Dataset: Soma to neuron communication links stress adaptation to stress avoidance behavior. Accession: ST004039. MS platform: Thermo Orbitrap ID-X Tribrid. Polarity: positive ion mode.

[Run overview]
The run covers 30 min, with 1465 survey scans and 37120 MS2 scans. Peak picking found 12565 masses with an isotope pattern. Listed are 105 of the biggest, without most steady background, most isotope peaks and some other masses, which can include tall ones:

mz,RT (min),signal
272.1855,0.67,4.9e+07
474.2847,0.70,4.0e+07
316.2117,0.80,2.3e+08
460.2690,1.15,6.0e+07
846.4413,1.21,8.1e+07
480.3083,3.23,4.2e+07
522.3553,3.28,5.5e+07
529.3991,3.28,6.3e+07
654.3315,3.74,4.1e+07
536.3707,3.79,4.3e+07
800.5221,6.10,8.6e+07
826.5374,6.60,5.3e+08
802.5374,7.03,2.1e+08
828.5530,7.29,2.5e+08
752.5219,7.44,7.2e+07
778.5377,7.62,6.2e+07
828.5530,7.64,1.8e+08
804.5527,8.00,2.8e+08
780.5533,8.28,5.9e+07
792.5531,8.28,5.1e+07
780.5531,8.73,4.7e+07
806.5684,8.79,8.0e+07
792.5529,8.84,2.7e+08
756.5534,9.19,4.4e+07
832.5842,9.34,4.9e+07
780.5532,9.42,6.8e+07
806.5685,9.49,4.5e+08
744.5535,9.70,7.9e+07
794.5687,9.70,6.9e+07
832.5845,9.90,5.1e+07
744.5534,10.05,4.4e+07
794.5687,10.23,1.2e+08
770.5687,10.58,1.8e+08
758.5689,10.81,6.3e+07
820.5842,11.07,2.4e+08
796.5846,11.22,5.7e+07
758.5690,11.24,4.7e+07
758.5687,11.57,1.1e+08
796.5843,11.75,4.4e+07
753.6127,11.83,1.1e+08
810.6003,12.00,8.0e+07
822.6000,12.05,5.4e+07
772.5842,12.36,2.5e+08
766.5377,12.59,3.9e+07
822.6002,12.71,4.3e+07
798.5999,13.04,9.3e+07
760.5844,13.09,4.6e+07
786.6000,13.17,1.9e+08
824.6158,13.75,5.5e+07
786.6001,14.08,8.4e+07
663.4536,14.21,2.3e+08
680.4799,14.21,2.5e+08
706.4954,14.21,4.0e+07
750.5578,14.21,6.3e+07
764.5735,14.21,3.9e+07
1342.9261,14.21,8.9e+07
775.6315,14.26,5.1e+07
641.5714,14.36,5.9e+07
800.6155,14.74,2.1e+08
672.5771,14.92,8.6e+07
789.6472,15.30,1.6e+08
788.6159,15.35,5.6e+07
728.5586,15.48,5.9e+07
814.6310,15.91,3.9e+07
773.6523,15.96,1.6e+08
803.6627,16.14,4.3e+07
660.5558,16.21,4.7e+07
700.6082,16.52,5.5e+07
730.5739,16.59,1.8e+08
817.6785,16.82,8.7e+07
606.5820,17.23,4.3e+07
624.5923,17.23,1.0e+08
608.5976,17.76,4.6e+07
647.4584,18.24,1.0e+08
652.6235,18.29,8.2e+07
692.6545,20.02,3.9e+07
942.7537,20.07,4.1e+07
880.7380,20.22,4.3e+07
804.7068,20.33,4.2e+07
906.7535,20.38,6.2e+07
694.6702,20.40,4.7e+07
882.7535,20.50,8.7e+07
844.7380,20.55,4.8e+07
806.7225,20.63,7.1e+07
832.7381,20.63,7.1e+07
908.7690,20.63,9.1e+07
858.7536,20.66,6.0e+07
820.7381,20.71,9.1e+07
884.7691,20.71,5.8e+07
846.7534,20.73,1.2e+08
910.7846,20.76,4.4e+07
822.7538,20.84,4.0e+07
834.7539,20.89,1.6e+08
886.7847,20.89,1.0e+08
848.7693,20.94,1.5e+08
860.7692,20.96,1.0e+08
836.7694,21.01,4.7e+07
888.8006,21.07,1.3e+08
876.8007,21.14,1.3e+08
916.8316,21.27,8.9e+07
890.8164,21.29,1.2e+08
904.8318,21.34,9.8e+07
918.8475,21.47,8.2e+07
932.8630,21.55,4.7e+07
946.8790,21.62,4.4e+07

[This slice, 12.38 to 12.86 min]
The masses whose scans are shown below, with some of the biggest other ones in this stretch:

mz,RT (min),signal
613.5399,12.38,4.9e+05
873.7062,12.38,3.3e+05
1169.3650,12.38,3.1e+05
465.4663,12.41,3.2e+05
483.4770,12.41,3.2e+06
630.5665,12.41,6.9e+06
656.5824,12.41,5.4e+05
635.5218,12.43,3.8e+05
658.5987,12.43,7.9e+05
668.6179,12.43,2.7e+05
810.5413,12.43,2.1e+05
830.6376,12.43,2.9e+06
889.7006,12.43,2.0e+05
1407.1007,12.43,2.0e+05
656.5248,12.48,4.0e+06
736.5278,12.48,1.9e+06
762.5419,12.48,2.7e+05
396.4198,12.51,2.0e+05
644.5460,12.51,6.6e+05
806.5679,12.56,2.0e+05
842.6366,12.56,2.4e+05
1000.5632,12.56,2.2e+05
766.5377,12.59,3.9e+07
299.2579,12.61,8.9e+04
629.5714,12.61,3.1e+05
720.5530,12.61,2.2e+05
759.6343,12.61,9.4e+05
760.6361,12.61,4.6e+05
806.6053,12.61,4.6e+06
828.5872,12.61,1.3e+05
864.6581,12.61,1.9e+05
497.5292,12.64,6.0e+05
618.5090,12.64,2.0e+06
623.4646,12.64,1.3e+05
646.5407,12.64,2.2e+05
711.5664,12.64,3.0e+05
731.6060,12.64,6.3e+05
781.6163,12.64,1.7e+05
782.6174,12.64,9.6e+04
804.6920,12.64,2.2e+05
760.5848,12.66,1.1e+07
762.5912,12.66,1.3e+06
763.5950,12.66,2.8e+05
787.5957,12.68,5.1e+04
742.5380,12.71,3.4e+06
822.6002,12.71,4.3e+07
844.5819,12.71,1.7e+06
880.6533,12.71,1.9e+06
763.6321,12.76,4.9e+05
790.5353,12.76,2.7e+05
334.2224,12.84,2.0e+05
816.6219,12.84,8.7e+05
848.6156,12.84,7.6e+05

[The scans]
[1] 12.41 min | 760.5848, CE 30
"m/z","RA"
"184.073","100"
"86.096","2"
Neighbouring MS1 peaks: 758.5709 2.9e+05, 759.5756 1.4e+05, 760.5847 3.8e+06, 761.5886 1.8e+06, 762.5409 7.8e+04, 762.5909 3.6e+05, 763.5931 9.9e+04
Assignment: C42H83NO8P+; most likely C42H82NO8P as [M+H]+. No structure assigned. Class: Glycerophospholipids.

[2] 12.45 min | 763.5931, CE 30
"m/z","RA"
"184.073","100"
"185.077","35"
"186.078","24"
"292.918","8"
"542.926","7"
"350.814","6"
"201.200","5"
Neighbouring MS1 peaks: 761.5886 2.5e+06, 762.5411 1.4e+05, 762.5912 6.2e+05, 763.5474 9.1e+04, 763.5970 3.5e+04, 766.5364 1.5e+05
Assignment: Ion formula probably C41H84N2O8P+. The spectrum may be mixed.

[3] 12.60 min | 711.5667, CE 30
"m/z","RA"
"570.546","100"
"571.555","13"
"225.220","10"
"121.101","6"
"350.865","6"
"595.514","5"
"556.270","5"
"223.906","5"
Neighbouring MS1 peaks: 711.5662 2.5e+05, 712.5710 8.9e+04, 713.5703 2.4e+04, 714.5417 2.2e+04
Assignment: Neutral losses: C2H8NO4P to 570.546. Low-mass fragments fit 121.101 C9H13+. Ranked ion formulas (unconfirmed): C44H75N2O5+, score 0.31. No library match.

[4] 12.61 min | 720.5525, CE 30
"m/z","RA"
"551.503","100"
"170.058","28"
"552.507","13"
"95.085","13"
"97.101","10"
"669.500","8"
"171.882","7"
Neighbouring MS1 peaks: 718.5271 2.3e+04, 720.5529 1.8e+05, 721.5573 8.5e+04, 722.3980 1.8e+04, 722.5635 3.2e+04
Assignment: Assigned ions: 551.503 C35H67O4+, 170.058 C4H13NO4P+, 97.101 C7H13+, 95.085 C7H11+. C39H79NO8P+; most likely C39H78NO8P as [M+H]+. No structure assigned.
Ranked candidates for C39H78NO8P [M+H]+:
CCCCCCCCCCCCCCCCCC(=O)OC(COC(=O)CCCCCCCCCCCCC)COP(=O)(O)OCCN(C)C 11%
Pe-nme2(18:0/14:0), CCCCCCCCCCCCCCCCCC(=O)OCC(COP(=O)(O)OCCN(C)C)OC(=O)CCCCCCCCCCCCC 10%
PE-NMe2(16:0/16:0), CCCCCCCCCCCCCCCC(=O)OCC(COP(=O)(O)OCCN(C)C)OC(=O)CCCCCCCCCCCCCCC 10%
other 69%

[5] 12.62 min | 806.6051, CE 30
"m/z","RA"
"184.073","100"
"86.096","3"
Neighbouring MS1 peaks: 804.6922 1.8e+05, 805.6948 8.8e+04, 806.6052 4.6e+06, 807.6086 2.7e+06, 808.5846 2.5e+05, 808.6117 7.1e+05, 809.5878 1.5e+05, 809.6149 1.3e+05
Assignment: The ion is C47H85NO7P+.

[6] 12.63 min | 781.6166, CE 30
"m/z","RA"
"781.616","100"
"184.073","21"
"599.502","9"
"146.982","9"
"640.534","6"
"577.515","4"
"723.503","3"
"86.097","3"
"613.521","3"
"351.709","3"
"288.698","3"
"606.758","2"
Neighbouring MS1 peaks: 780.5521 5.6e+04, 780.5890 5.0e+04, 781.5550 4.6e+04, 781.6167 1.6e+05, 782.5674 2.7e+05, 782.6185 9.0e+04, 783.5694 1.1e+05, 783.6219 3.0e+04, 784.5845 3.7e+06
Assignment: Assigned ions: 146.982 C2H5NaO4P+, 86.097 C5H12N+. Ion formula probably C43H87N2NaO6P+.

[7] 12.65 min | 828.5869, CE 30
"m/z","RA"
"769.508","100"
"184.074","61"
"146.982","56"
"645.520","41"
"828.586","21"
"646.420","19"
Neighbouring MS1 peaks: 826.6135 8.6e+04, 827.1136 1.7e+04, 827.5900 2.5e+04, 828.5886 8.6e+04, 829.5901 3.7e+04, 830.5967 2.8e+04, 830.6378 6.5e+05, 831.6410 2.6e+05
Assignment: The ion is C47H84NNaO7P+. Another ion of the same compound would help confirm this.

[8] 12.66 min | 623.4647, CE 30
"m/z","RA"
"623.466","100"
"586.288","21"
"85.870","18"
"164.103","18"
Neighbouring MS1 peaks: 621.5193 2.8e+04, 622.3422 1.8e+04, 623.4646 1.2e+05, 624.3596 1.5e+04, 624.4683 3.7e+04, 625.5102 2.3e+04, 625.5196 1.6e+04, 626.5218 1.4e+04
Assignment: Ion formula probably C38H64NaO5+. Another ion of the same compound would help confirm this.

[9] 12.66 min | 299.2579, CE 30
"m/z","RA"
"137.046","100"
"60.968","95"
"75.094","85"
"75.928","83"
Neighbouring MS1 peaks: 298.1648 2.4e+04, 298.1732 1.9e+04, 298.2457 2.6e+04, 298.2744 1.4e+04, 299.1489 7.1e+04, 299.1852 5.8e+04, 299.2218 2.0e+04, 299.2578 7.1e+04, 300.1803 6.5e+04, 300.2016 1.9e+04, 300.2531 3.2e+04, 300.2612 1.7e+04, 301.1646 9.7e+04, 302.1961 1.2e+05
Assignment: Ion formula probably C18H35O3+. Possibly formed in the source. Much of the strong signal is not assigned to this ion. The spectrum may be mixed.

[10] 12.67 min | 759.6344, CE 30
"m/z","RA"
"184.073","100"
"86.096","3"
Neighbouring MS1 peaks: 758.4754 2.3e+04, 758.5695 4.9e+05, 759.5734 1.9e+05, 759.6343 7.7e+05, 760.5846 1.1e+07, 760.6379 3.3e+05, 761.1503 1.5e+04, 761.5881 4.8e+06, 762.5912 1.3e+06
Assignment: C43H88N2O6P+; most likely C43H87N2O6P as [M+H]+. No structure assigned.

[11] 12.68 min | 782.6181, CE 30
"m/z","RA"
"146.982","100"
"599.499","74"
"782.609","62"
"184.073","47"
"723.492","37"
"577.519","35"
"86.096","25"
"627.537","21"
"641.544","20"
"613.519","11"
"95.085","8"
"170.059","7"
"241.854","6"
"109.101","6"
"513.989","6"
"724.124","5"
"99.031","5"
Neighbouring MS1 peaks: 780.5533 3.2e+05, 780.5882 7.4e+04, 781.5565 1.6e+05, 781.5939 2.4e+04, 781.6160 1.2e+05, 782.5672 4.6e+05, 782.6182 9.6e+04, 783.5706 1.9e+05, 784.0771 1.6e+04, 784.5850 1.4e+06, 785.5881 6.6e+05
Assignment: Low-mass fragments fit 109.101 C8H13+, 95.085 C7H11+, 86.096 C5H12N+. No formula scored well. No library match. The spectrum may be mixed.

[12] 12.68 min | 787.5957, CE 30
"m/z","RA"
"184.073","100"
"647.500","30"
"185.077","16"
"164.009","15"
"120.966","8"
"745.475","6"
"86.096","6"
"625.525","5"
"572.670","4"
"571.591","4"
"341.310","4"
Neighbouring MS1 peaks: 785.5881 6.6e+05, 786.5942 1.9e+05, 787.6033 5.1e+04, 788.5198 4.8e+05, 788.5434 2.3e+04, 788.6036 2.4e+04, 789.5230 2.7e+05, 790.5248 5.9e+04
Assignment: The ion is C43H84N2O8P+. Another ion of the same compound would help confirm this.

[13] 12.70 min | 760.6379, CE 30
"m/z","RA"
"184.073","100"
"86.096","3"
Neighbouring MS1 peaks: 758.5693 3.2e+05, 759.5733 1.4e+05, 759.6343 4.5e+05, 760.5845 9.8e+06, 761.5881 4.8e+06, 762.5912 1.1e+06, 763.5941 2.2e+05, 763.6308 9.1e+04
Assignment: [M+H]+ of SM 38:1;O2, C43H87N2O6P. What was isolated is the M+1 isotope of that ion. The spectrum may be mixed.

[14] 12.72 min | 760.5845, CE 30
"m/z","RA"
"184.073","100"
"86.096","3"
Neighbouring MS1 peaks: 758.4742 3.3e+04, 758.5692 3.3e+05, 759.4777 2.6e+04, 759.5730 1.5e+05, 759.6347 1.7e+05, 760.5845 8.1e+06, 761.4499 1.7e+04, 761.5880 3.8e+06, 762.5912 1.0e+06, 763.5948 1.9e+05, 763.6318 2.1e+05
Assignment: C42H83NO8P+; most likely C42H82NO8P as [M+H]+. No structure assigned.

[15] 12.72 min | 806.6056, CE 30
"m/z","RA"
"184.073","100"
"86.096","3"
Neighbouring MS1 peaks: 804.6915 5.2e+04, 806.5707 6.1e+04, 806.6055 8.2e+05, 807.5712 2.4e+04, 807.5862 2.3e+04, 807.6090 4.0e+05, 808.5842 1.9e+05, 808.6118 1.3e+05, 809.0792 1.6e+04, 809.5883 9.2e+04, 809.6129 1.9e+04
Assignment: The ion is C47H85NO7P+.

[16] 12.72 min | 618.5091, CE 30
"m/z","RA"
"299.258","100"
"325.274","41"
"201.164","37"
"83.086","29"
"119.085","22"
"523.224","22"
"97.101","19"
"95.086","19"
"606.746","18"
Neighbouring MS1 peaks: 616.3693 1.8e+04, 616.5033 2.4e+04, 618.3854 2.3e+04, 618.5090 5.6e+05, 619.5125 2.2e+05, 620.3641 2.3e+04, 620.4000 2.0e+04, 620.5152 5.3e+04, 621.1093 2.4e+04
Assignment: Fragments: 325.274 C20H37O3+, 299.258 C18H35O3+, 201.164 C15H21+. Ion formula probably C38H68NO5+.

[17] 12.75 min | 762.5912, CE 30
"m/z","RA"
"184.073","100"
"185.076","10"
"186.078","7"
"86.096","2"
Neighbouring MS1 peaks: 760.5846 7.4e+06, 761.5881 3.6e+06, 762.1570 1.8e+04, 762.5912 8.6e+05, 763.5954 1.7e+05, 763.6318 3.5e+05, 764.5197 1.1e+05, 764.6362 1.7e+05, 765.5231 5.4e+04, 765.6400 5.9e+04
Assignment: Probably PC 34:1, C42H82NO8P, as [M+H]+. What was isolated is the M+2 isotope of that ion.

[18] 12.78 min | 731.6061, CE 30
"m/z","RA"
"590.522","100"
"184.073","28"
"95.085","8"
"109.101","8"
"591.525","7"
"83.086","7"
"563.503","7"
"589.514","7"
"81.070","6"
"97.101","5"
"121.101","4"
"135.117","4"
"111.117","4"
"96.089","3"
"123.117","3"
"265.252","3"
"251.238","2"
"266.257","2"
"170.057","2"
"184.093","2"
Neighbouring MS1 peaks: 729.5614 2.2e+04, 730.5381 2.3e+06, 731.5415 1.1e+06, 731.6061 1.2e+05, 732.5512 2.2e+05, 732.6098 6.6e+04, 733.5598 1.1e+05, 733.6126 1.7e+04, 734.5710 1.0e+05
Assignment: Fragment formulas: 184.073 C5H15NO4P+, 95.085 C7H11+. Ion formula probably C41H84N2O6P+. The spectrum may be mixed.

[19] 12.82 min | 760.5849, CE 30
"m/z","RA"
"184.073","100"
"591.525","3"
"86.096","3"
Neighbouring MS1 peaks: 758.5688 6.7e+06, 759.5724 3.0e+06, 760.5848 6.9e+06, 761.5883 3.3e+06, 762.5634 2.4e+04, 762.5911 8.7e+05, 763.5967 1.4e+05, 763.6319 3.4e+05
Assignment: Fragments are those of a phosphatidylcholine. Mass fits PC 34:1, C42H82NO8P, as [M+H]+.

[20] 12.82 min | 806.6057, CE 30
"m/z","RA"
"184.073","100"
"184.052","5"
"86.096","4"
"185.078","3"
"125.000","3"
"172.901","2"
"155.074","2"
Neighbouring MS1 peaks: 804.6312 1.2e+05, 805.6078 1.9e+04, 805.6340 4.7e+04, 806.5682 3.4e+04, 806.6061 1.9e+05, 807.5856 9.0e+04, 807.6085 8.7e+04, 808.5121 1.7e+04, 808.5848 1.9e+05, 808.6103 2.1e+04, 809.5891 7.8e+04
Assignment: Fragments: 184.073 C5H15NO4P+, 86.096 C5H12N+. The ion is C47H85NO7P+.

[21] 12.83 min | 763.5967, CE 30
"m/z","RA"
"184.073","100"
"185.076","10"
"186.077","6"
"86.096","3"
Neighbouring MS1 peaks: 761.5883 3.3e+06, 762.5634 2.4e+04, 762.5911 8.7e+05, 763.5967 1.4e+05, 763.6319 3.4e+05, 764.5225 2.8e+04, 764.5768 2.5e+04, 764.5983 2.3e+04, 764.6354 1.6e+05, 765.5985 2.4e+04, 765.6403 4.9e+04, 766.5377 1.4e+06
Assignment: The ion is C41H84N2O8P+. Another ion of the same compound would help confirm this.

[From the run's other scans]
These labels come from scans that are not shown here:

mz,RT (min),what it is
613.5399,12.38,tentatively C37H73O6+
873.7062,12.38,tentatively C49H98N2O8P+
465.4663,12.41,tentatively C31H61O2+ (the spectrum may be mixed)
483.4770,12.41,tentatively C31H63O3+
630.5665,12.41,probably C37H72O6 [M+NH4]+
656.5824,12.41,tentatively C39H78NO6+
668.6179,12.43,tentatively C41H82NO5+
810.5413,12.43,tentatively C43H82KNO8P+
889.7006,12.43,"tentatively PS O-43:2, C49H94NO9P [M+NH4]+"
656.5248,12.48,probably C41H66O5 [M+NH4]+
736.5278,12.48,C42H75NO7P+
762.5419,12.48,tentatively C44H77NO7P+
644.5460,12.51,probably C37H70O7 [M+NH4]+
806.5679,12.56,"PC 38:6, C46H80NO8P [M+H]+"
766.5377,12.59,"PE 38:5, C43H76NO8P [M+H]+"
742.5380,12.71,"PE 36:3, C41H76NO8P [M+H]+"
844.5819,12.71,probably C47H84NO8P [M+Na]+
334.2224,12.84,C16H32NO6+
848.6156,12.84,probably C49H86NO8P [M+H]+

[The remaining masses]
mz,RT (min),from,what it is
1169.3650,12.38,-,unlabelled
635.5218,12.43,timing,probably [M+Na]+ of the molecule that gives 630.5665 (C37H72O6)
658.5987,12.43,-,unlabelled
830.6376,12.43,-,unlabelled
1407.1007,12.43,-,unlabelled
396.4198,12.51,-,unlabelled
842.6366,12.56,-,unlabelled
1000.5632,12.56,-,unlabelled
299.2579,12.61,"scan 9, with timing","C18H35O3+, probably an in-source fragment of the molecule that gives 618.5090 (tentatively C38H68NO5+)"
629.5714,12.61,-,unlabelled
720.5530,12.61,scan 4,probably C39H78NO8P [M+H]+
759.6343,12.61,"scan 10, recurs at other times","probably C43H87N2O6P [M+H]+ (perhaps background, or a peak's tail)"
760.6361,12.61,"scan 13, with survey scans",probably an isotope peak of 759.6343
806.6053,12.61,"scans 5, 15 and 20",C47H85NO7P+
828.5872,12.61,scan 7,probably C47H84NNaO7P+
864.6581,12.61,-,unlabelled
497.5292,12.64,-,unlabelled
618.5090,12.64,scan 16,tentatively C38H68NO5+
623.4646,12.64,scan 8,tentatively C38H64NaO5+
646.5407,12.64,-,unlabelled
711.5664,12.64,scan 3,unlabelled
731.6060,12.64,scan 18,tentatively C41H84N2O6P+ (the spectrum may be mixed)
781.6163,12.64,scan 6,tentatively C43H87N2NaO6P+
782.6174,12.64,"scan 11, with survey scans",probably an isotope peak of 781.6163
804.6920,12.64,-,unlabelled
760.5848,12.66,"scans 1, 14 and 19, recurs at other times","PC 34:1, C42H82NO8P [M+H]+ (perhaps background, or a peak's tail)"
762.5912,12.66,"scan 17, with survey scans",probably an isotope peak of 760.5848
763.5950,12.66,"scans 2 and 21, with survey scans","probably an isotope peak of 760.5848, and not the ion that its scan alone suggests"
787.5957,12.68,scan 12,probably C43H84N2O8P+
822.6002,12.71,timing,probably [M+H]+ of the molecule that gives 844.5819 (C47H84NO8P)
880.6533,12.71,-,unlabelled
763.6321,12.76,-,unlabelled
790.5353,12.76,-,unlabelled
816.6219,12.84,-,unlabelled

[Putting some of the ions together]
- At 12.41 min, 2 masses probably come from one molecule, C37H72O6: 630.5665 [M+NH4]+ and 635.5218 [M+Na]+.
- At 12.71 min, 2 masses probably come from one molecule, C47H84NO8P: 844.5819 [M+Na]+ and 822.6002 [M+H]+.